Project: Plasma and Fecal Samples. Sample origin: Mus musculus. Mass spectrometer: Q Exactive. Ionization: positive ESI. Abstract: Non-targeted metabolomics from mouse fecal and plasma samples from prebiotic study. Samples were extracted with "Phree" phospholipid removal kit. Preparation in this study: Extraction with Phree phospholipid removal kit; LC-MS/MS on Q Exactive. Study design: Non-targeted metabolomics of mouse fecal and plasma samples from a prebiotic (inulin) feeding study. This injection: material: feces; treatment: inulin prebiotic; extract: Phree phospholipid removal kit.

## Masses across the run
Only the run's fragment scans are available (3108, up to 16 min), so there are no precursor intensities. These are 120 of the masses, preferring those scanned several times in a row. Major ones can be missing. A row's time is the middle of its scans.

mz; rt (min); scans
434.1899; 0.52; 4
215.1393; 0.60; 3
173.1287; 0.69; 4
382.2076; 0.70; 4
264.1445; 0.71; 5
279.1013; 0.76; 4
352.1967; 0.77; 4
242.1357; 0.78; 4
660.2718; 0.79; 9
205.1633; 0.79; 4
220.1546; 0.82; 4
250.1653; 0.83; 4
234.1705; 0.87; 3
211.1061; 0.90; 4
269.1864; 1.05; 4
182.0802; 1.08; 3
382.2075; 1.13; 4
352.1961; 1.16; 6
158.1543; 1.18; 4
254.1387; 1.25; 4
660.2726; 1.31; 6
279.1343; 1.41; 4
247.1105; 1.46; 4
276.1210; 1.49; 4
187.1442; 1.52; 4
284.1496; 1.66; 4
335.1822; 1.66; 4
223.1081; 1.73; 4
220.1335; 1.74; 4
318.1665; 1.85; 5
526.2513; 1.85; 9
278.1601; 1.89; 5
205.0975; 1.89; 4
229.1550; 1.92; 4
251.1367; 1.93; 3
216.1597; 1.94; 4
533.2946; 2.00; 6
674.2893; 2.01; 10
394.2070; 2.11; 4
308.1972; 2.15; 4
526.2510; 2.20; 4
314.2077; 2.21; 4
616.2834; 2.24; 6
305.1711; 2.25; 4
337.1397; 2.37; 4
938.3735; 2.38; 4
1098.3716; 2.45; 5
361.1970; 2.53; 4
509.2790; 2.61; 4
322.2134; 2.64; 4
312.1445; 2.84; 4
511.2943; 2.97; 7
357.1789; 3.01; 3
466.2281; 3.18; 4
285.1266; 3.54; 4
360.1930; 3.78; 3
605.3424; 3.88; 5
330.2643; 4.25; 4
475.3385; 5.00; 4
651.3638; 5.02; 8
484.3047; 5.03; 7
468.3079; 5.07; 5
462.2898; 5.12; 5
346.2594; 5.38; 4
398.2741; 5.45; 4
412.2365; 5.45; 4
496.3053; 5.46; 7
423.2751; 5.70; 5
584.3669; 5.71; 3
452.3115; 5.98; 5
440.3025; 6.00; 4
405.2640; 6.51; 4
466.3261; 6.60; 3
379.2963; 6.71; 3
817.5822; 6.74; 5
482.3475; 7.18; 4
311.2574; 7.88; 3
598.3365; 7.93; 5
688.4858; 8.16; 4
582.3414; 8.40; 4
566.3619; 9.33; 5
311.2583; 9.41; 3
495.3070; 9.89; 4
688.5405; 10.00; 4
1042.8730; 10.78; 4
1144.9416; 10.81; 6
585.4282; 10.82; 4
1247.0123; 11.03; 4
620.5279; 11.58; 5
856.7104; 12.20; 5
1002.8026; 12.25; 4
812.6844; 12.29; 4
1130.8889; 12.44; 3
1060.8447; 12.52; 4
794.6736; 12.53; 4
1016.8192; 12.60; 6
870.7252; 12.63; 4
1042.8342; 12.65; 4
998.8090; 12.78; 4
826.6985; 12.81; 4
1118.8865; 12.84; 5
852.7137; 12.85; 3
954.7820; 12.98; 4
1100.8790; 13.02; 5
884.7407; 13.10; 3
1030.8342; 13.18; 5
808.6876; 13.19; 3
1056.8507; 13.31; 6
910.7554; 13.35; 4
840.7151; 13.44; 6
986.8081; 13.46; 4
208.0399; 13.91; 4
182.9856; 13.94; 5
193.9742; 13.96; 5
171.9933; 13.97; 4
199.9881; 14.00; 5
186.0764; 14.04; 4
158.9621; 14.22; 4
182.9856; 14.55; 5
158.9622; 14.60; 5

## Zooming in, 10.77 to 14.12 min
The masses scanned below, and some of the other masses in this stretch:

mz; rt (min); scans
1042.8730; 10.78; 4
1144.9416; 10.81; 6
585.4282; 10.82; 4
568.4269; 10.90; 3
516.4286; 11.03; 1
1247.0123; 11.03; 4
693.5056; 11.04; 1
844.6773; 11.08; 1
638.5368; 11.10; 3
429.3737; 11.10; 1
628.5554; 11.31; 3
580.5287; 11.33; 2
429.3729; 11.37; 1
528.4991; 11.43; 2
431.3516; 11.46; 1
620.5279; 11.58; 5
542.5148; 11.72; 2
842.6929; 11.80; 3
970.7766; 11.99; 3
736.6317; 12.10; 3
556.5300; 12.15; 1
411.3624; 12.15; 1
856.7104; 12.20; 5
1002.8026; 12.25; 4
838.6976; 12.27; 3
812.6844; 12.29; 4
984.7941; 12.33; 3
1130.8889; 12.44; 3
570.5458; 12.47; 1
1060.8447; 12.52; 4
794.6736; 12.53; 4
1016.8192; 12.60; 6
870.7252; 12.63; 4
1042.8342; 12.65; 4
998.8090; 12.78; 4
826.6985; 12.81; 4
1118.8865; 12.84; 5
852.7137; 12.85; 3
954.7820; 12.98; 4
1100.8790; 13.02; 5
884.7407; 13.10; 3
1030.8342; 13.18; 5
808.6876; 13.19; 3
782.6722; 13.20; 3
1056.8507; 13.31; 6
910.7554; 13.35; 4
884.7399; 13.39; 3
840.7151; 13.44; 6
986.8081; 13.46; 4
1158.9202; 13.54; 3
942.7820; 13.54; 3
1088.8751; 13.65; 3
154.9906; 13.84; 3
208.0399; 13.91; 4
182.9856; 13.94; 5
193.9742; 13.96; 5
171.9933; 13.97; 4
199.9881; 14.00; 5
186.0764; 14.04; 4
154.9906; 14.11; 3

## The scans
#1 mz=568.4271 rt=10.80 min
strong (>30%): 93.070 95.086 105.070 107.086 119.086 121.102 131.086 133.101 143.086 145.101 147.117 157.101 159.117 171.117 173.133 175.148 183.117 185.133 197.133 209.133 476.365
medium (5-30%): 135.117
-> Small ions: 173.133 C13H17+, 171.117 C13H15+, 159.117 C12H15+, 157.101 C12H13+, 147.117 C11H15+, 145.101 C11H13+, 143.086 C11H11+, 135.117 C10H15+, 133.101 C10H13+, 131.086 C10H11+, 121.102 C9H13+, 119.086 C9H11+, 107.086 C8H11+, 105.070 C8H9+, 95.086 C7H11+, 93.070 C7H9+. Candidate ion formulas, none certain: C38H54N3O+ 0.16. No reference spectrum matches.

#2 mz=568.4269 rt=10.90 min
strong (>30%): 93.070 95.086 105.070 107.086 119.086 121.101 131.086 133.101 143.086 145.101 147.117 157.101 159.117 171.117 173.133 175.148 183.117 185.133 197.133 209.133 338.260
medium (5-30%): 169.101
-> Small ions: 173.133 C13H17+, 171.117 C13H15+, 169.101 C13H13+, 159.117 C12H15+, 157.101 C12H13+, 147.117 C11H15+, 145.101 C11H13+, 143.086 C11H11+, 133.101 C10H13+, 131.086 C10H11+, 121.101 C9H13+, 119.086 C9H11+, 107.086 C8H11+, 105.070 C8H9+, 95.086 C7H11+, 93.070 C7H9+. Candidate ion formulas, none certain: C38H54N3O+ 0.16. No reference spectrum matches.

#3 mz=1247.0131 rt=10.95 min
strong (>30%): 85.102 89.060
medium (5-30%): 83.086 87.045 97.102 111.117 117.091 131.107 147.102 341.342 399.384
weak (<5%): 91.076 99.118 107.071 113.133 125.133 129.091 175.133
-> Ion formula probably C78H136NO10+.
Peak assignments: m/z 399.384 C25H51O3+; m/z 341.342 C22H45O2+; m/z 147.102 C7H15O3+; m/z 131.107 C7H15O2+; m/z 117.091 C6H13O2+; m/z 111.117 C8H15+; m/z 99.118 C7H15+; m/z 97.102 C7H13+; m/z 87.045 C4H7O2+; m/z 85.102 C6H13+; m/z 83.086 C6H11+

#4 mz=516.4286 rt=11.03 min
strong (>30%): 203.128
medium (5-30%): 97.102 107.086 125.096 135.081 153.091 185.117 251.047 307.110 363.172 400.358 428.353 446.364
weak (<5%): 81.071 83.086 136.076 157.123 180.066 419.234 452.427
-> C29H58NO6+; most likely C29H54O6 as [M+NH4]+. No structure assigned. Confidence 0.96. Class: Fatty Acyls.
Peak assignments: m/z 446.364 C28H48NO3+; m/z 428.353 C28H46NO2+; m/z 400.358 C27H46NO+; m/z 203.128 C10H19O4+; m/z 185.117 C10H17O3+; m/z 153.091 C9H13O2+; m/z 135.081 C9H11O+; m/z 125.096 C8H13O+; m/z 107.086 C8H11+; m/z 97.102 C7H13+

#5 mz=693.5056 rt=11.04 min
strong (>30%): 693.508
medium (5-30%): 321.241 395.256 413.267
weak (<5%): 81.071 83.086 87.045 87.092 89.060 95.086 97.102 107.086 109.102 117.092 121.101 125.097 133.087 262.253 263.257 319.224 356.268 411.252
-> Ion formula probably C42H70NaO6+. Confidence 0.54.
Peak assignments: m/z 693.508 C42H70NaO6+ (precursor); m/z 413.267 C24H38NaO4+; m/z 411.252 C24H36NaO4+; m/z 395.256 C24H36NaO3+; m/z 321.241 C18H34NaO3+; m/z 319.224 C18H32NaO3+; m/z 121.101 C9H13+; m/z 117.092 C6H13O2+; m/z 109.102 C8H13+; m/z 97.102 C7H13+; m/z 95.086 C7H11+; m/z 87.045 C4H7O2+; m/z 83.086 C6H11+; m/z 81.071 C6H9+

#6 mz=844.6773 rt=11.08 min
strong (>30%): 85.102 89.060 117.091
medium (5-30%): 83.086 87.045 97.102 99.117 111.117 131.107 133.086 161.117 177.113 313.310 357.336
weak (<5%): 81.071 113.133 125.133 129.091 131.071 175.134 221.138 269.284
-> C44H94NO13+; most likely C44H90O13 as [M+NH4]+. No structure assigned. Confidence 0.94. Class: Organooxygen compounds.
Structure candidates for C44H90O13 [M+NH4]+, most likely first: CCCCCCCCCCCCCCOCC(C)OCC(C)OCC(C)OCC(C)OCC(C)OCC(C)OCCOCCOCCOCCOCCOCCO 0.11; other 0.89
Peak assignments: m/z 357.336 C22H45O3+; m/z 313.310 C20H41O2+; m/z 161.117 C8H17O3+; m/z 131.107 C7H15O2+; m/z 131.071 C6H11O3+; m/z 117.091 C6H13O2+; m/z 111.117 C8H15+; m/z 99.117 C7H15+; m/z 97.102 C7H13+; m/z 87.045 C4H7O2+; m/z 85.102 C6H13+; m/z 83.086 C6H11+

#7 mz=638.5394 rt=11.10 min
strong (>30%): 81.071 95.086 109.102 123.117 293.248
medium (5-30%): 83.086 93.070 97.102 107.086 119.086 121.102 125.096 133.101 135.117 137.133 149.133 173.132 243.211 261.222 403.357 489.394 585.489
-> C38H72NO6+; most likely C38H68O6 as [M+NH4]+. No structure assigned. Confidence 0.79.
Peak assignments: m/z 585.489 C38H65O4+ (loss of 2 H2O + NH3); m/z 403.357 C27H47O2+; m/z 293.248 C19H33O2+; m/z 261.222 C18H29O+; m/z 243.211 C18H27+; m/z 173.132 C13H17+; m/z 149.133 C11H17+; m/z 137.133 C10H17+; m/z 135.117 C10H15+; m/z 133.101 C10H13+; m/z 125.096 C8H13O+; m/z 123.117 C9H15+; m/z 121.102 C9H13+; m/z 119.086 C9H11+; m/z 109.102 C8H13+; m/z 107.086 C8H11+; m/z 97.102 C7H13+; m/z 95.086 C7H11+; m/z 93.070 C7H9+; m/z 83.086 C6H11+; m/z 81.071 C6H9+

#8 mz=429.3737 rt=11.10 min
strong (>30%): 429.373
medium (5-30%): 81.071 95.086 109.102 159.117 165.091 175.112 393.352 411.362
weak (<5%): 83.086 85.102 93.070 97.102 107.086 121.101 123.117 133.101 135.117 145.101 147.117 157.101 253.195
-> Tentatively CCC(CCC(C)C1CCC2C3C(=O)C=C4CC(O)CCC4(C)C3CCC12C)C(C)C or a related isomer (C29H48O2, [M+H]+). Confidence 0.51. Class: Steroids and steroid derivatives.
Structure candidates for C29H48O2 [M+H]+, most likely first: CCC(CCC(C)C1CCC2C3C(=O)C=C4CC(O)CCC4(C)C3CCC12C)C(C)C 0.36; Stigmastane-3,6-dione, CCC(CCC(C)C1CCC2C3CC(=O)C4CC(=O)CCC4(C)C3CCC12C)C(C)C 0.05; CCC(CCC(C)C1CCC2C3C(C=O)=C4CC(O)CCC4(C)C3CCC12C)C(C)C 0.05; CCC(CCC(C)C1CCC2C3C(=O)C(=O)C4CCCCC4(C)C3CCC12C)C(C)C 0.04; CC(C)C(CCO)CCC(C)C1CCC2C3C(=O)C=C4CCCCC4(C)C3CCC12C 0.03; other 0.47
Peak assignments: m/z 429.373 C29H49O2+ (precursor); m/z 411.362 C29H47O+ (loss of H2O); m/z 393.352 C29H45+ (loss of 2 H2O); m/z 175.112 C12H15O+; m/z 165.091 C10H13O2+; m/z 159.117 C12H15+; m/z 157.101 C12H13+; m/z 147.117 C11H15+; m/z 145.101 C11H13+; m/z 135.117 C10H15+; m/z 133.101 C10H13+; m/z 123.117 C9H15+; m/z 121.101 C9H13+; m/z 109.102 C8H13+; m/z 107.086 C8H11+; m/z 97.102 C7H13+; m/z 95.086 C7H11+; m/z 93.070 C7H9+; m/z 85.102 C6H13+; m/z 83.086 C6H11+; m/z 81.071 C6H9+

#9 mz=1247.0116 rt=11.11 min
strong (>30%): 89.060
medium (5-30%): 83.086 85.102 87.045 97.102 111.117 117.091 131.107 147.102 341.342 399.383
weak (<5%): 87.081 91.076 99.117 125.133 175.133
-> Ion formula probably C78H136NO10+.
Peak assignments: m/z 399.383 C25H51O3+; m/z 341.342 C22H45O2+; m/z 147.102 C7H15O3+; m/z 131.107 C7H15O2+; m/z 117.091 C6H13O2+; m/z 111.117 C8H15+; m/z 99.117 C7H15+; m/z 97.102 C7H13+; m/z 87.045 C4H7O2+; m/z 85.102 C6H13+; m/z 83.086 C6H11+

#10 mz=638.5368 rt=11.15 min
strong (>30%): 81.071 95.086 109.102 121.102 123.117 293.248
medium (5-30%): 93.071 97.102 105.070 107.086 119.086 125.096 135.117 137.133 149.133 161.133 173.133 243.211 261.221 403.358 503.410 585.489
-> C38H72NO6+; most likely C38H68O6 as [M+NH4]+. No structure assigned. Confidence 0.79.
Peak assignments: m/z 585.489 C38H65O4+ (loss of 2 H2O + NH3); m/z 403.358 C27H47O2+; m/z 293.248 C19H33O2+; m/z 261.221 C18H29O+; m/z 243.211 C18H27+; m/z 173.133 C13H17+; m/z 161.133 C12H17+; m/z 149.133 C11H17+; m/z 137.133 C10H17+; m/z 135.117 C10H15+; m/z 125.096 C8H13O+; m/z 123.117 C9H15+; m/z 121.102 C9H13+; m/z 119.086 C9H11+; m/z 109.102 C8H13+; m/z 107.086 C8H11+; m/z 105.070 C8H9+; m/z 97.102 C7H13+; m/z 95.086 C7H11+; m/z 93.071 C7H9+; m/z 81.071 C6H9+

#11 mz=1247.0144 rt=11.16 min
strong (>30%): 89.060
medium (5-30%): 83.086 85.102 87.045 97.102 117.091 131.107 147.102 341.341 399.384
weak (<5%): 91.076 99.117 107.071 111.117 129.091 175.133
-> Ion formula probably C78H136NO10+.
Peak assignments: m/z 399.384 C25H51O3+; m/z 341.341 C22H45O2+; m/z 147.102 C7H15O3+; m/z 131.107 C7H15O2+; m/z 117.091 C6H13O2+; m/z 111.117 C8H15+; m/z 97.102 C7H13+; m/z 87.045 C4H7O2+; m/z 85.102 C6H13+; m/z 83.086 C6H11+

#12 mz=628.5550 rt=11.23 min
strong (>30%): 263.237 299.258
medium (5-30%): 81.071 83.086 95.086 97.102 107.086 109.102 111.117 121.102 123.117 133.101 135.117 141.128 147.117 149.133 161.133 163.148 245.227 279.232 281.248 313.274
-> C37H74NO6+; most likely C37H70O6 as [M+NH4]+. No structure assigned. Confidence 0.81.
Peak assignments: m/z 313.274 C19H37O3+; m/z 299.258 C18H35O3+; m/z 281.248 C18H33O2+; m/z 279.232 C18H31O2+; m/z 263.237 C18H31O+; m/z 245.227 C18H29+; m/z 163.148 C12H19+; m/z 161.133 C12H17+; m/z 149.133 C11H17+; m/z 147.117 C11H15+; m/z 141.128 C9H17O+; m/z 135.117 C10H15+; m/z 133.101 C10H13+; m/z 123.117 C9H15+; m/z 121.102 C9H13+; m/z 111.117 C8H15+; m/z 109.102 C8H13+; m/z 107.086 C8H11+; m/z 97.102 C7H13+; m/z 95.086 C7H11+; m/z 83.086 C6H11+; m/z 81.071 C6H9+

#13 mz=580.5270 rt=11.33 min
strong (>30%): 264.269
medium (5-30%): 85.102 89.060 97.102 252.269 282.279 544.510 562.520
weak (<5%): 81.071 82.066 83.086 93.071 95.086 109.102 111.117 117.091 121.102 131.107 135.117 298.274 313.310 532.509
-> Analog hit: Cer 36:2;O2 | [M+H]+ | delta +15.9949 | +O. That gives C36H69NO4 ([M+H]+). The formula is firmer than the structure.
Peak assignments: m/z 562.520 C36H68NO3+ (loss of H2O); m/z 298.274 C18H36NO2+; m/z 282.279 C18H36NO+; m/z 264.269 C18H34N+; m/z 252.269 C17H34N+; m/z 135.117 C10H15+; m/z 121.102 C9H13+; m/z 111.117 C8H15+; m/z 109.102 C8H13+; m/z 97.102 C7H13+; m/z 95.086 C7H11+; m/z 93.071 C7H9+

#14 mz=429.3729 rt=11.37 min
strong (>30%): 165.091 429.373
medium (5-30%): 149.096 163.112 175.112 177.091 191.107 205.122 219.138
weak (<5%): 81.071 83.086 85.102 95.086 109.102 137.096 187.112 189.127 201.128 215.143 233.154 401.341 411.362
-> The ion is C29H49O2+. Confidence 0.99. Class: Prenol lipids.
Peak assignments: m/z 429.373 C29H49O2+ (precursor); m/z 219.138 C14H19O2+; m/z 205.122 C13H17O2+; m/z 191.107 C12H15O2+; m/z 177.091 C11H13O2+; m/z 175.112 C12H15O+; m/z 165.091 C10H13O2+; m/z 163.112 C11H15O+; m/z 149.096 C10H13O+; m/z 95.086 C7H11+; m/z 85.102 C6H13+; m/z 81.071 C6H9+

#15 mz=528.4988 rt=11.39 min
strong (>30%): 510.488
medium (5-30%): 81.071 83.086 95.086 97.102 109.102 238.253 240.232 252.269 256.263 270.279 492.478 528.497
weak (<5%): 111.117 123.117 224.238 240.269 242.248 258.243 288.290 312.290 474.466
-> C32H66NO4+; most likely C32H65NO4 as [M+H]+. No structure assigned. Confidence 0.98. Class: Sphingolipids.
Peak assignments: m/z 528.497 C32H66NO4+ (precursor); m/z 510.488 C32H64NO3+ (loss of H2O); m/z 492.478 C32H62NO2+ (loss of 2 H2O); m/z 312.290 C19H38NO2+; m/z 270.279 C17H36NO+; m/z 256.263 C16H34NO+; m/z 252.269 C17H34N+; m/z 242.248 C15H32NO+; m/z 240.269 C16H34N+; m/z 240.232 C15H30NO+; m/z 238.253 C16H32N+; m/z 109.102 C8H13+; m/z 97.102 C7H13+; m/z 95.086 C7H11+; m/z 83.086 C6H11+; m/z 81.071 C6H9+

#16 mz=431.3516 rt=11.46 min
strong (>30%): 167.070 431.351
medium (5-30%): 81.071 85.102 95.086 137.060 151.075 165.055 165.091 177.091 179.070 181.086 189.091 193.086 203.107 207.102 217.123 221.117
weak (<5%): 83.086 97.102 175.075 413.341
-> The ion is C28H47O3+. Confidence 0.99. Class: Prenol lipids.
Peak assignments: m/z 431.351 C28H47O3+ (precursor); m/z 413.341 C28H45O2+ (loss of H2O); m/z 221.117 C13H17O3+; m/z 217.123 C14H17O2+; m/z 207.102 C12H15O3+; m/z 203.107 C13H15O2+; m/z 193.086 C11H13O3+; m/z 189.091 C12H13O2+; m/z 181.086 C10H13O3+; m/z 179.070 C10H11O3+; m/z 177.091 C11H13O2+; m/z 175.075 C11H11O2+; m/z 167.070 C9H11O3+; m/z 165.091 C10H13O2+; m/z 165.055 C9H9O3+; m/z 151.075 C9H11O2+; m/z 137.060 C8H9O2+; m/z 97.102 C7H13+; m/z 95.086 C7H11+; m/z 85.102 C6H13+; m/z 83.086 C6H11+; m/z 81.071 C6H9+

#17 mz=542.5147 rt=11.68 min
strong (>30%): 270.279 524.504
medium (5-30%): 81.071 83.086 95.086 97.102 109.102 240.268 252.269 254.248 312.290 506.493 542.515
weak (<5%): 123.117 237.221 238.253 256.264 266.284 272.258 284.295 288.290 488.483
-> C33H68NO4+; most likely C33H67NO4 as [M+H]+. No structure assigned. Confidence 0.99.
Peak assignments: m/z 542.515 C33H68NO4+ (precursor); m/z 524.504 C33H66NO3+ (loss of H2O); m/z 506.493 C33H64NO2+ (loss of 2 H2O); m/z 312.290 C19H38NO2+; m/z 288.290 C17H38NO2+; m/z 284.295 C18H38NO+; m/z 270.279 C17H36NO+; m/z 256.264 C16H34NO+; m/z 254.248 C16H32NO+; m/z 252.269 C17H34N+; m/z 240.268 C16H34N+; m/z 109.102 C8H13+; m/z 97.102 C7H13+; m/z 95.086 C7H11+; m/z 83.086 C6H11+; m/z 81.071 C6H9+

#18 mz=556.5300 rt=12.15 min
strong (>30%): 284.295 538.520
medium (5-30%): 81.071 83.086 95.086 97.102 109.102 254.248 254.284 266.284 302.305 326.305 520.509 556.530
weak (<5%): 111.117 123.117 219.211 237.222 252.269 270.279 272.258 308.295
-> [M+H]+ of Cer 34:0;O3, C34H69NO4. Confidence 0.91.
Peak assignments: m/z 556.530 C34H70NO4+ (precursor); m/z 538.520 C34H68NO3+ (loss of H2O); m/z 520.509 C34H66NO2+ (loss of 2 H2O); m/z 326.305 C20H40NO2+; m/z 302.305 C18H40NO2+; m/z 284.295 C18H38NO+; m/z 270.279 C17H36NO+; m/z 266.284 C18H36N+; m/z 254.284 C17H36N+; m/z 254.248 C16H32NO+; m/z 109.102 C8H13+; m/z 97.102 C7H13+; m/z 95.086 C7H11+; m/z 83.086 C6H11+; m/z 81.071 C6H9+

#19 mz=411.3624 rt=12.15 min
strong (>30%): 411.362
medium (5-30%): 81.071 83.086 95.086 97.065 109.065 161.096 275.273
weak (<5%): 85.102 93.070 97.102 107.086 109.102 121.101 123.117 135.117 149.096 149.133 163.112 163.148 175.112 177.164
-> C29H47O+; most likely C29H46O as [M+H]+. No structure assigned. Confidence 0.93. Class: Steroids and steroid derivatives.
Structure candidates for C29H46O [M+H]+, most likely first: Stigmasta-4,22-dien-3-one, CCC(C=CC(C)C1CCC2C3CCC4=CC(=O)CCC4(C)C3CCC12C)C(C)C 0.49; other 0.51
Peak assignments: m/z 411.362 C29H47O+ (precursor); m/z 275.273 C20H35+; m/z 177.164 C13H21+; m/z 175.112 C12H15O+; m/z 163.148 C12H19+; m/z 163.112 C11H15O+; m/z 161.096 C11H13O+; m/z 149.133 C11H17+; m/z 149.096 C10H13O+; m/z 135.117 C10H15+; m/z 123.117 C9H15+; m/z 121.101 C9H13+; m/z 109.102 C8H13+; m/z 109.065 C7H9O+; m/z 107.086 C8H11+; m/z 97.102 C7H13+; m/z 97.065 C6H9O+; m/z 95.086 C7H11+; m/z 93.070 C7H9+; m/z 85.102 C6H13+; m/z 83.086 C6H11+; m/z 81.071 C6H9+

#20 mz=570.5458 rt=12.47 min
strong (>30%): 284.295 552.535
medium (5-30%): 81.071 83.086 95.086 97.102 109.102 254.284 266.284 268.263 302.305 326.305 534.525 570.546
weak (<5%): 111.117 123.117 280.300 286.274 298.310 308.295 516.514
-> C35H72NO4+; most likely C35H71NO4 as [M+H]+. No structure assigned. Confidence 0.99. Class: Sphingolipids.
Peak assignments: m/z 570.546 C35H72NO4+ (precursor); m/z 552.535 C35H70NO3+ (loss of H2O); m/z 534.525 C35H68NO2+ (loss of 2 H2O); m/z 326.305 C20H40NO2+; m/z 302.305 C18H40NO2+; m/z 284.295 C18H38NO+; m/z 268.263 C17H34NO+; m/z 266.284 C18H36N+; m/z 254.284 C17H36N+; m/z 109.102 C8H13+; m/z 97.102 C7H13+; m/z 95.086 C7H11+; m/z 83.086 C6H11+; m/z 81.071 C6H9+

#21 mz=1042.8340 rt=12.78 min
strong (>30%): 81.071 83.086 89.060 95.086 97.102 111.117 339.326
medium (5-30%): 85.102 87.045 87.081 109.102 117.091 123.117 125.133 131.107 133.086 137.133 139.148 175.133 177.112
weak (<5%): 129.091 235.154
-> Small ions: 139.148 C10H19+, 137.133 C10H17+, 133.086 C6H13O3+, 131.107 C7H15O2+, 125.133 C9H17+, 123.117 C9H15+, 117.091 C6H13O2+, 111.117 C8H15+, 109.102 C8H13+, 97.102 C7H13+, 95.086 C7H11+, 89.060 C4H9O2+, 87.081 C5H11O+, 87.045 C4H7O2+, 85.102 C6H13+, 83.086 C6H11+, 81.071 C6H9+. Possible markers: 89.060 (polyethylene glycol unit). No confident formula. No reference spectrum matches.

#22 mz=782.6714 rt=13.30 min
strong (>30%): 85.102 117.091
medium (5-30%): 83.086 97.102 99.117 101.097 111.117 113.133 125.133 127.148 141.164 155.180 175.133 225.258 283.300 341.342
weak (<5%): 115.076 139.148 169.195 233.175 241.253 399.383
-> C43H92NO10+; most likely C43H88O10 as [M+NH4]+. No structure assigned. Confidence 0.90. Class: Organooxygen compounds.
Structure candidates for C43H88O10 [M+NH4]+, most likely first: CCCCCCCCCCCCCCCCOCC(C)OCC(C)OCC(C)OCC(C)OCC(C)OCC(C)OCC(C)OCC(C)OCC(C)O (in silico) 0.19; other 0.81
Peak assignments: m/z 341.342 C22H45O2+; m/z 283.300 C19H39O+; m/z 225.258 C16H33+; m/z 175.133 C9H19O3+; m/z 169.195 C12H25+; m/z 155.180 C11H23+; m/z 141.164 C10H21+; m/z 127.148 C9H19+; m/z 125.133 C9H17+; m/z 117.091 C6H13O2+; m/z 113.133 C8H17+; m/z 111.117 C8H15+; m/z 101.097 C6H13O+; m/z 99.117 C7H15+; m/z 97.102 C7H13+; m/z 85.102 C6H13+; m/z 83.086 C6H11+

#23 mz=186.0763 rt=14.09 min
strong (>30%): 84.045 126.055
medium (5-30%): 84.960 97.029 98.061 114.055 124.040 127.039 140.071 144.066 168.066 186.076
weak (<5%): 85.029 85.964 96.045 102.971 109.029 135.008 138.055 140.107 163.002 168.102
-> The ion is C8H12NO4+. Confidence 1.00.
Structure candidates, most likely first: CC(=O)NC1C2OCC(O2)C(O)C1O as [M+H-H2O]+ 0.06; N-acetylglucosamine, CC(=O)NC1C(O)OC(CO)C(O)C1O as [M+H-2H2O]+ 0.05; CC(=O)NC1=CC(O)C(CO)OC1O as [M+H-H2O]+ 0.03; other 0.86
Peak assignments: m/z 186.076 C8H12NO4+ (precursor); m/z 168.066 C8H10NO3+ (loss of H2O); m/z 144.066 C6H10NO3+ (loss of C2H2O); m/z 140.071 C7H10NO2+ (loss of CH2O2); m/z 138.055 C7H8NO2+ (loss of CH4O2); m/z 127.039 C6H7O3+ (loss of C2H5NO); m/z 126.055 C6H8NO2+ (loss of C2H4O2); m/z 124.040 C6H6NO2+ (loss of C2H6O2); m/z 114.055 C5H8NO2+ (loss of C3H4O2); m/z 98.061 C5H8NO+ (loss of C3H4O3); m/z 97.029 C5H5O2+ (loss of C3H7NO2); m/z 84.045 C4H6NO+

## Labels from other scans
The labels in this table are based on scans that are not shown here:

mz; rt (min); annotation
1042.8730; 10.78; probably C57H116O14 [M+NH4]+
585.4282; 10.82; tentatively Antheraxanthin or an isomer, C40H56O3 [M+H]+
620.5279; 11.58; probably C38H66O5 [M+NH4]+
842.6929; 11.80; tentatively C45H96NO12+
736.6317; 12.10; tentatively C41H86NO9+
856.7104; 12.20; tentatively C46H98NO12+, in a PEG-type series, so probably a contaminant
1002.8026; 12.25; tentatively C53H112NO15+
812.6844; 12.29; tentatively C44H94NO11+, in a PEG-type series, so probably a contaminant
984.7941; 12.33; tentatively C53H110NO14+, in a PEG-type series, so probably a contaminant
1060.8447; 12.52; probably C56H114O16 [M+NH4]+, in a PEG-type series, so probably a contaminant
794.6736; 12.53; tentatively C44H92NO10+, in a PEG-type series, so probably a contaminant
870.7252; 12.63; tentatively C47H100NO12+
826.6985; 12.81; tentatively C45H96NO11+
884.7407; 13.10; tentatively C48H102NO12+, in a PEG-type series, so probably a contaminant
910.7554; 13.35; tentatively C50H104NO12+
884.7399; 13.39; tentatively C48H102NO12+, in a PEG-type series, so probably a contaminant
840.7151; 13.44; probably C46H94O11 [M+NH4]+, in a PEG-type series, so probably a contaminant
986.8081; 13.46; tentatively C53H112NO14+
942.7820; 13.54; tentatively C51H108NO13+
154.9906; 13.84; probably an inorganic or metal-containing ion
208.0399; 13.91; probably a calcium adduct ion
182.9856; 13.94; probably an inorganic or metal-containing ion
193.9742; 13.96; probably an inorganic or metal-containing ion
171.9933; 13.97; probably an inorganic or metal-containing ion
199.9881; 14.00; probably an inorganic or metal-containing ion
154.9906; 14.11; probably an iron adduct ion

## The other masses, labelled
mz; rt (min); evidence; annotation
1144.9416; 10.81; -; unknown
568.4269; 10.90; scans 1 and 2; unknown
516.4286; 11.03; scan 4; probably C29H54O6 [M+NH4]+
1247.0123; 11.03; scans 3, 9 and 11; tentatively C78H136NO10+
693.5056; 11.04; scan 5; tentatively C42H70NaO6+
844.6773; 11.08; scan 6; probably C44H90O13 [M+NH4]+
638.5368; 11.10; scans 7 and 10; probably C38H68O6 [M+NH4]+
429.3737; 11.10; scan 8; tentatively CCC(CCC(C)C1CCC2C3C(=O)C=C4CC(O)CCC4(C)C3CCC12C)C(C)C or an isomer, C29H48O2 [M+H]+
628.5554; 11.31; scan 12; probably C37H70O6 [M+NH4]+
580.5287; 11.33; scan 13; probably C36H69NO4 [M+H]+
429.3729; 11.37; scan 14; C29H49O2+
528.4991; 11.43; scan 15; probably C32H65NO4 [M+H]+
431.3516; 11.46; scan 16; C28H47O3+
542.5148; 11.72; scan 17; probably C33H67NO4 [M+H]+
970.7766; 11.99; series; probably an ethoxylated polymer, in a series 44.026 Da apart in neutral mass
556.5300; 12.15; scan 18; Cer 34:0;O3, C34H69NO4 [M+H]+
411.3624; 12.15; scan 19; probably C29H46O [M+H]+
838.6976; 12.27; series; probably an ethoxylated polymer, in a series 44.026 Da apart in neutral mass
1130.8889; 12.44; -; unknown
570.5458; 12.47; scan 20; probably C35H71NO4 [M+H]+
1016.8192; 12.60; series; probably an ethoxylated polymer, in a series 44.026 Da apart in neutral mass
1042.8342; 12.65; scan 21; unknown
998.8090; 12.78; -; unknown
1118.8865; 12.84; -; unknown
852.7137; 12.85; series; probably an ethoxylated polymer, in a series 44.026 Da apart in neutral mass
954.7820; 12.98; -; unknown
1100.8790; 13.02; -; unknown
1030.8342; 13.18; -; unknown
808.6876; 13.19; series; probably an ethoxylated polymer, in a series 44.026 Da apart in neutral mass
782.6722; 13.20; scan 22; probably C43H88O10 [M+NH4]+
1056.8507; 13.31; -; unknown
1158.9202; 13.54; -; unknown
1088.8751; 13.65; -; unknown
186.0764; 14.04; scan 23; C8H12NO4+